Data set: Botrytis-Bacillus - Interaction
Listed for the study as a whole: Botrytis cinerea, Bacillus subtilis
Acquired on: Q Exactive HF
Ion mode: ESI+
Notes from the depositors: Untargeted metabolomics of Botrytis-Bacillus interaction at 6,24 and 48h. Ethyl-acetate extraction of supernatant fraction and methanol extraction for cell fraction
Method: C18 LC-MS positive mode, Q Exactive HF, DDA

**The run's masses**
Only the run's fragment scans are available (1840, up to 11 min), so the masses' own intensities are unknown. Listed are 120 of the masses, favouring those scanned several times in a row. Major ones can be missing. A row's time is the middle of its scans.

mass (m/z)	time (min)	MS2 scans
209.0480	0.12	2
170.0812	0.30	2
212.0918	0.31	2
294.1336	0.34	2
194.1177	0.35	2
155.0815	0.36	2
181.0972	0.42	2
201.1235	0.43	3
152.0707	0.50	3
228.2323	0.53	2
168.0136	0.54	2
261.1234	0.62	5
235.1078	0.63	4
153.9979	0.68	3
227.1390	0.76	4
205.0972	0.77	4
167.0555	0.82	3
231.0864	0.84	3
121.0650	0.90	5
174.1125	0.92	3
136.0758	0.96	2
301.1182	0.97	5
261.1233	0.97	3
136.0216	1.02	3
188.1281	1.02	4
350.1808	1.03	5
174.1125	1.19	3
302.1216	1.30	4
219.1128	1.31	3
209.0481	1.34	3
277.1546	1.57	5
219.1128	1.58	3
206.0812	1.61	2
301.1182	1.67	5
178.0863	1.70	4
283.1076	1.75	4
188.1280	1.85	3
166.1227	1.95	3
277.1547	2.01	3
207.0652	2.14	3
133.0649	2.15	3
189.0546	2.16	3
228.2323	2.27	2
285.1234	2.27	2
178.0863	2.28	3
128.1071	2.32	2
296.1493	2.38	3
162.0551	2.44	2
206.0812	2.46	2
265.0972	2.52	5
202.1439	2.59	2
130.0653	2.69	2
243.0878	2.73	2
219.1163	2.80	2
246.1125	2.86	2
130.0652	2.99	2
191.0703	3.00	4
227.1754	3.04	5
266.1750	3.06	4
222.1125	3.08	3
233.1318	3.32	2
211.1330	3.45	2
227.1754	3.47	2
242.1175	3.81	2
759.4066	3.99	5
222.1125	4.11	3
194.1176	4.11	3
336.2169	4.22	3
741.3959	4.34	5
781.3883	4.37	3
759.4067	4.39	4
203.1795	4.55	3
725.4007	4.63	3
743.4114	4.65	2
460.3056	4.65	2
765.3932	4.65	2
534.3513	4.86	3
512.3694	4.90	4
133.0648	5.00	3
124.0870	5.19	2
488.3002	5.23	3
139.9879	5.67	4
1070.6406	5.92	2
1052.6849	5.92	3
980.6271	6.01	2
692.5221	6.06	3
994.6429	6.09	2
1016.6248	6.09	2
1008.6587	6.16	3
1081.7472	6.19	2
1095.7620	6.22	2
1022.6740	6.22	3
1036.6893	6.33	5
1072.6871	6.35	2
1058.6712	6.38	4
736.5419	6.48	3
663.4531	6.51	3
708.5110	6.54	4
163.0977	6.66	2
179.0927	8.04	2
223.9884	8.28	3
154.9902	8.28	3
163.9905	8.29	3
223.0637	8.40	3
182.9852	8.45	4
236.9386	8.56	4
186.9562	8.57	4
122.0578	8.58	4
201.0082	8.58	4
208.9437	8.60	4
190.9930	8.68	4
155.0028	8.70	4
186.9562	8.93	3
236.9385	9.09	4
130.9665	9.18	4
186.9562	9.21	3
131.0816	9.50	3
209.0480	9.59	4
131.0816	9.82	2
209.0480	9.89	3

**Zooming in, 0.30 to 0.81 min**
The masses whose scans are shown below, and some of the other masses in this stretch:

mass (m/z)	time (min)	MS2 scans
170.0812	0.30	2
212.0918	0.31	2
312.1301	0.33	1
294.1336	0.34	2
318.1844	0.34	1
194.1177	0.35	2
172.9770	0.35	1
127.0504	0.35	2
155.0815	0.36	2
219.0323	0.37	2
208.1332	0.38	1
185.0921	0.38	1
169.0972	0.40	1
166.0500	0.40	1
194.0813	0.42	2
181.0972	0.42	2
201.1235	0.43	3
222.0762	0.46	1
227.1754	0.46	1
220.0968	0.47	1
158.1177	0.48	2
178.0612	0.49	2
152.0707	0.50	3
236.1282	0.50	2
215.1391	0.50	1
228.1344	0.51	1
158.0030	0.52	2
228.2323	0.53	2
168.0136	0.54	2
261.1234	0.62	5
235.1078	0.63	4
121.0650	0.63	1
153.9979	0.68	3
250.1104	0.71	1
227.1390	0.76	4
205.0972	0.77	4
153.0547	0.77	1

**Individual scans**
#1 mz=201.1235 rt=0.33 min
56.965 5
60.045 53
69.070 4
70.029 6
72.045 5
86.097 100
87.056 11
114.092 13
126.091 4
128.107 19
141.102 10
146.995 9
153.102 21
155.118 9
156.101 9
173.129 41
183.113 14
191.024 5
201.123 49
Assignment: The ion is C9H17N2O3+. Likely class: Carboxylic acids and derivatives.
Peaks:
- 60.045 = C2H6NO+
- 69.070 = C5H9+
- 70.029 = C3H4NO+
- 72.045 = C3H6NO+
- 86.097 = C5H12N+
- 87.056 = C3H7N2O+
- 114.092 = C6H12NO+ (loss of C3H5NO2)
- 126.091 = C7H12NO+ (loss of C2H5NO2)
- 128.107 = C7H14NO+ (loss of C2H3NO2)
- 141.102 = C7H13N2O+ (loss of C2H4O2)
- 153.102 = C8H13N2O+ (loss of CH4O2)
- 155.118 = C8H15N2O+ (loss of CH2O2)
- 156.101 = C8H14NO2+ (loss of CH3NO)
- 173.129 = C8H17N2O2+ (loss of CO)
- 183.113 = C9H15N2O2+ (loss of H2O)
- 201.123 = C9H17N2O3+ (precursor)

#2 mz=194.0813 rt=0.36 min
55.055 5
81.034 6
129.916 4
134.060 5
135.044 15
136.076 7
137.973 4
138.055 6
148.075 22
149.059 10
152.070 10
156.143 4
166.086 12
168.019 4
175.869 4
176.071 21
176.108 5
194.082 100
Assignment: The ion is C10H12NO3+.
Peaks:
- 55.055 = C4H7+
- 81.034 = C5H5O+
- 134.060 = C8H8NO+ (loss of C2H4O2)
- 135.044 = C8H7O2+ (loss of C2H5NO)
- 136.076 = C8H10NO+ (loss of C2H2O2)
- 138.055 = C7H8NO2+ (loss of C3H4O)
- 148.075 = C9H10NO+ (loss of CH2O2)
- 149.059 = C9H9O2+ (loss of CH3NO)
- 152.070 = C8H10NO2+ (loss of C2H2O)
- 166.086 = C9H12NO2+ (loss of CO)
- 176.071 = C10H10NO2+ (loss of H2O)
- 194.082 = C10H12NO3+ (precursor)

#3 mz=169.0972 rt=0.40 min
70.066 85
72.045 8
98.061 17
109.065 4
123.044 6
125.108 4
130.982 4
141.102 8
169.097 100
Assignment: The ion is C8H13N2O2+. Likely class: Carboxylic acids and derivatives.
Peaks:
- 70.066 = C4H8N+ (loss of C4H5NO2)
- 72.045 = C3H6NO+ (loss of C5H7NO)
- 98.061 = C5H8NO+ (loss of C3H5NO)
- 109.065 = C7H9O+ (loss of CH4N2O)
- 123.044 = C7H7O2+ (loss of CH6N2)
- 125.108 = C7H13N2+ (loss of CO2)
- 141.102 = C7H13N2O+ (loss of CO)
- 169.097 = C8H13N2O2+ (precursor)

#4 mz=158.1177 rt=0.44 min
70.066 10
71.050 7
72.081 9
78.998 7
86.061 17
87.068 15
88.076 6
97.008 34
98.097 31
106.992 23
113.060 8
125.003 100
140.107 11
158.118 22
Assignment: Best ion formula, uncertain: C8H16NO2+. Some main peaks are unassigned, so the spectrum may be mixed.

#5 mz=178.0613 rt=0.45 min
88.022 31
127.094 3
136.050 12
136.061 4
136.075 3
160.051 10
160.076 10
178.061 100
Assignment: Best ion formula, uncertain: C8H8N3O2+.

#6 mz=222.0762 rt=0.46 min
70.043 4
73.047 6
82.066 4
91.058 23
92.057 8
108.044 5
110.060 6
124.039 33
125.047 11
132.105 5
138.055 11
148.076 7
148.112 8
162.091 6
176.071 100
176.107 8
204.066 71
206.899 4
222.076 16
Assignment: C11H12NO4+; most likely C11H11NO4 as [M+H]+. No structure assigned.
Peaks:
- 82.066 = C5H8N+
- 108.044 = C6H6NO+
- 110.060 = C6H8NO+
- 124.039 = C6H6NO2+ (loss of C5H6O2)
- 125.047 = C6H7NO2+•
- 138.055 = C7H8NO2+ (loss of C4H4O2)
- 148.076 = C9H10NO+ (loss of C2H2O3)
- 176.071 = C10H10NO2+ (loss of CH2O2)
- 204.066 = C11H10NO3+ (loss of H2O)
- 222.076 = C11H12NO4+ (precursor)

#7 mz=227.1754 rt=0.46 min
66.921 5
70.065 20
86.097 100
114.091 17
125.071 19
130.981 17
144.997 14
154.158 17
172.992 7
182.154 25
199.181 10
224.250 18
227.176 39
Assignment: C12H23N2O2+; most likely C12H22N2O2 as [M+H]+. No structure assigned.
Chance of each structure for C12H22N2O2 [M+H]+:
- 0.44 Cyclo(L-leucyl-leucyl), CC(C)CC1NC(=O)C(CC(C)C)NC1=O
- 0.10 Cyclo-(Leu-Ile), CCC(C)C1N=C(O)C(CC(C)C)N=C1O
- 0.06 cyclo(L-isoleucyl-isoleucyl), CCC(C)C1NC(=O)C(C(C)CC)NC1=O
- 0.40 other
Peaks:
- 70.065 = C4H8N+
- 86.097 = C5H12N+
- 114.091 = C6H12NO+
- 125.071 = C6H9N2O+
- 154.158 = C10H20N+ (loss of C2H3NO2)
- 182.154 = C11H20NO+ (loss of CH3NO)
- 199.181 = C11H23N2O+ (loss of CO)
- 227.176 = C12H23N2O2+ (precursor)

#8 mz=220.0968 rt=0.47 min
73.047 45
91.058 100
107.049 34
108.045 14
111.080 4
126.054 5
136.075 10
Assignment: The ion is C12H14NO3+. Some main peaks are unassigned, so the spectrum may be mixed.

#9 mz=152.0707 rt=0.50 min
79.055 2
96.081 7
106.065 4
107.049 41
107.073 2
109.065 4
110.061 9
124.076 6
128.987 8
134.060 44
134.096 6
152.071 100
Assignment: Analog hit: 3,4-dihydroxyphenylglycol | OCC(O)c1ccc(O)c(O)c1 | [M+H-H2O]+ | delta -0.9840 | +HN -O. That gives C8H10NO2+. The scaffold is a hypothesis.
Peaks:
- 79.055 = C6H7+ (loss of C2H3NO2)
- 96.081 = C6H10N+ (loss of C2O2)
- 106.065 = C7H8N+ (loss of CH2O2)
- 107.049 = C7H7O+ (loss of CH3NO)
- 110.061 = C6H8NO+ (loss of C2H2O)
- 124.076 = C7H10NO+ (loss of CO)
- 134.060 = C8H8NO+ (loss of H2O)
- 152.071 = C8H10NO2+ (precursor)

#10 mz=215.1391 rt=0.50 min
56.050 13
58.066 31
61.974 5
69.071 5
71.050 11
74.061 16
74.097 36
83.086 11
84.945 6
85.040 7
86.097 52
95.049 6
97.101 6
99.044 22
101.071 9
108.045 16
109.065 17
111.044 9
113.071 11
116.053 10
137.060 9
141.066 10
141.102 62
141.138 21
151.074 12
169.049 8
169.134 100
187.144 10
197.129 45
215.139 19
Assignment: C10H19N2O3+; most likely C10H18N2O3 as [M+H]+. No structure assigned.
Chance of each structure for C10H18N2O3 [M+H]+:
- 0.20 CC(C)CC1NC(=O)C(C(C)O)NC1=O
- 0.08 3-butan-2-yl-6-(1-hydroxyethyl)piperazine-2,5-dione, CCC(C)C1NC(=O)C(C(C)O)NC1=O (in silico)
- 0.72 other
Peaks:
- 56.050 = C3H6N+
- 58.066 = C3H8N+
- 69.071 = C5H9+
- 71.050 = C4H7O+
- 74.061 = C3H8NO+
- 74.097 = C4H12N+
- 83.086 = C6H11+
- 85.040 = C3H5N2O+
- 86.097 = C5H12N+
- 95.049 = C6H7O+
- 97.101 = C7H13+
- 99.044 = C5H7O2+
- 101.071 = C4H9N2O+
- 108.045 = C6H6NO+
- 109.065 = C7H9O+
- 111.044 = C6H7O2+
- 113.071 = C5H9N2O+
- 137.060 = C8H9O2+
- 141.066 = C6H9N2O2+ (loss of C4H10O)
- 141.102 = C7H13N2O+ (loss of C3H6O2)
- 141.138 = C8H17N2+ (loss of C2H2O3)
- 169.134 = C9H17N2O+ (loss of CH2O2)
- 187.144 = C9H19N2O2+ (loss of CO)
- 197.129 = C10H17N2O2+ (loss of H2O)
- 215.139 = C10H19N2O3+ (precursor)

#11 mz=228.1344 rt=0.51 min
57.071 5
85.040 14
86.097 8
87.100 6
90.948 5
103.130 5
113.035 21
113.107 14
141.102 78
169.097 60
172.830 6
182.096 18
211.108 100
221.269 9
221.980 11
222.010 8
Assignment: C10H18N3O3+; most likely C10H17N3O3 as [M+H]+. No structure assigned. Likely class: Carboxylic acids and derivatives.
Chance of each structure for C10H17N3O3 [M+H]+:
- 0.39 Cordycedipeptide A, CCC(C)C1NC(=O)C(CC(N)=O)NC1=O
- 0.20 CC(C)CC1NC(=O)C(CC(N)=O)NC1=O
- 0.41 other
Peaks:
- 57.071 = C4H9+
- 85.040 = C3H5N2O+
- 86.097 = C5H12N+
- 113.035 = C4H5N2O2+
- 113.107 = C6H13N2+
- 141.102 = C7H13N2O+ (loss of C3H5NO2)
- 169.097 = C8H13N2O2+ (loss of C2H5NO)
- 211.108 = C10H15N2O3+ (loss of NH3)

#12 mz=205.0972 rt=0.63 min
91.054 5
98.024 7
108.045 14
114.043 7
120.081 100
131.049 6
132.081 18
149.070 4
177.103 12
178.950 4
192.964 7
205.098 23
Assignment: Tentatively O=C1CNC(=O)C(Cc2ccccc2)N1 or a related isomer (C11H12N2O2, [M+H]+). Likely class: Carboxylic acids and derivatives.
Peaks:
- 91.054 = C7H7+
- 98.024 = C4H4NO2+
- 108.045 = C6H6NO+ (loss of C5H7NO)
- 120.081 = C8H10N+ (loss of C3H3NO2)
- 131.049 = C9H7O+ (loss of C2H6N2O)
- 132.081 = C9H10N+ (loss of C2H3NO2)
- 149.070 = C8H9N2O+ (loss of C3H4O)
- 177.103 = C10H13N2O+ (loss of CO)
- 205.098 = C11H13N2O2+ (precursor)

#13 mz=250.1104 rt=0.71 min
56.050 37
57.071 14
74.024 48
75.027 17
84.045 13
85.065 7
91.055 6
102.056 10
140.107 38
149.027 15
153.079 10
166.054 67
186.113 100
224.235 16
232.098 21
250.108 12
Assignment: C10H20NO4S+; most likely C10H19NO4S as [M+H]+. No structure assigned. Likely class: Carboxylic acids and derivatives.
Chance of each structure for C10H19NO4S [M+H]+:
- 0.12 CCCCC(=O)NC(CCS(C)=O)C(=O)O (in silico)
- 0.88 other
Peaks:
- 56.050 = C3H6N+
- 57.071 = C4H9+
- 74.024 = C2H4NO2+
- 84.045 = C4H6NO+
- 85.065 = C5H9O+
- 91.055 = C7H7+
- 102.056 = C4H8NO2+
- 140.107 = C8H14NO+
- 149.027 = C5H9O3S+
- 153.079 = C8H11NO2+•
- 166.054 = C5H12NO3S+ (loss of C5H8O)
- 186.113 = C9H16NO3+ (loss of CH4OS)

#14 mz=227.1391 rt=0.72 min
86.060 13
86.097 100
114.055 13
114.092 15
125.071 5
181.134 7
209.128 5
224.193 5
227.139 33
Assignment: C11H19N2O3+; most likely C11H18N2O3 as [M+H]+. No structure assigned. Likely class: Carboxylic acids and derivatives.
Chance of each structure for C11H18N2O3 [M+H]+:
- 0.15 cyclo(L-Leu-L-4-Hyp), CC(C)CC1NC(=O)C2CC(O)CN2C1=O
- 0.11 CC(C)CC1NC(=O)C2C(O)CCN2C1=O
- 0.06 CCC(C)C1NC(=O)C2CC(O)CN2C1=O
- 0.04 CCC(C)C1NC(=O)C2C(O)CCN2C1=O
- 0.03 CC(C)CC1N=C(O)C2CCC(O)N2C1=O
- 0.61 other
Peaks:
- 86.060 = C4H8NO+
- 86.097 = C5H12N+
- 114.055 = C5H8NO2+
- 114.092 = C6H12NO+
- 125.071 = C6H9N2O+
- 181.134 = C10H17N2O+ (loss of CH2O2)
- 209.128 = C11H17N2O2+ (loss of H2O)
- 227.139 = C11H19N2O3+ (precursor)

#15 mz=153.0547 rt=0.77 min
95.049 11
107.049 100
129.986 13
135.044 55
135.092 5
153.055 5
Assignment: C8H9O3+; most likely C8H8O3 as [M+H]+. No structure assigned.
Chance of each structure for C8H8O3 [M+H]+:
- 0.05 4-hydroxyphenylacetic acid, O=C(O)Cc1ccc(O)cc1
- 0.05 2-Hydroxyphenylacetic acid, O=C(O)Cc1ccccc1O
- 0.04 Phenoxyacetic acid, O=C(O)COc1ccccc1
- 0.03 2,4'-dihydroxyacetophenone, O=C(CO)c1ccc(O)cc1
- 0.83 other
Peaks:
- 95.049 = C6H7O+ (loss of C2H2O2)
- 107.049 = C7H7O+ (loss of CH2O2)
- 135.044 = C8H7O2+ (loss of H2O)
- 153.055 = C8H9O3+ (precursor)

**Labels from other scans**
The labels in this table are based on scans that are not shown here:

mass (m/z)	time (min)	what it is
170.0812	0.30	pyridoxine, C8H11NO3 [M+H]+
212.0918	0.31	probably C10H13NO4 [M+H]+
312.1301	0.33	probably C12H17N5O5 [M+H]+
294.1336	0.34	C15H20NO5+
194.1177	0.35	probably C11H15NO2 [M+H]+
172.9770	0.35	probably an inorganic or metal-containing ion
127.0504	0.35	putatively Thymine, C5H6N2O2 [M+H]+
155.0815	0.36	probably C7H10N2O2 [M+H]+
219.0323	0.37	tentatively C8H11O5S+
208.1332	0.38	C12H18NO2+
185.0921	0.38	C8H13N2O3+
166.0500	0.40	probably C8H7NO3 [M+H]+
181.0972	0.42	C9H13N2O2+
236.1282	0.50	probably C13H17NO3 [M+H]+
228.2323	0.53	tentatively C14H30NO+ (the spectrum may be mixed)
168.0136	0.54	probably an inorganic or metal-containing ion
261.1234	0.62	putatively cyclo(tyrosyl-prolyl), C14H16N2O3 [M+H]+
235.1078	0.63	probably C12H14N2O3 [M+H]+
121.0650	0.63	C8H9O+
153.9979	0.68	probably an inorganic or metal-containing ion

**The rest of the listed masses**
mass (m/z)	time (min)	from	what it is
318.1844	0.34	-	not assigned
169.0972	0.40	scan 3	C8H13N2O2+
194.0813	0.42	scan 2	C10H12NO3+
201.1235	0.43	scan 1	C9H17N2O3+
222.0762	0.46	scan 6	probably C11H11NO4 [M+H]+
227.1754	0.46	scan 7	probably C12H22N2O2 [M+H]+
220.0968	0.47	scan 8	probably C12H14NO3+ (the spectrum may be mixed)
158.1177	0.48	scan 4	tentatively C8H16NO2+ (the spectrum may be mixed)
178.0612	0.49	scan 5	tentatively C8H8N3O2+
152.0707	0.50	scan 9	C8H10NO2+
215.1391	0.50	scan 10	probably C10H18N2O3 [M+H]+
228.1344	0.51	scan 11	probably C10H17N3O3 [M+H]+
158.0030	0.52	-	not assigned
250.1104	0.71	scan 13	probably C10H19NO4S [M+H]+
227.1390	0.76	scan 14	probably C11H18N2O3 [M+H]+
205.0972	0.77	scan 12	tentatively O=C1CNC(=O)C(Cc2ccccc2)N1 or an isomer, C11H12N2O2 [M+H]+
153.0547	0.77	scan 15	probably C8H8O3 [M+H]+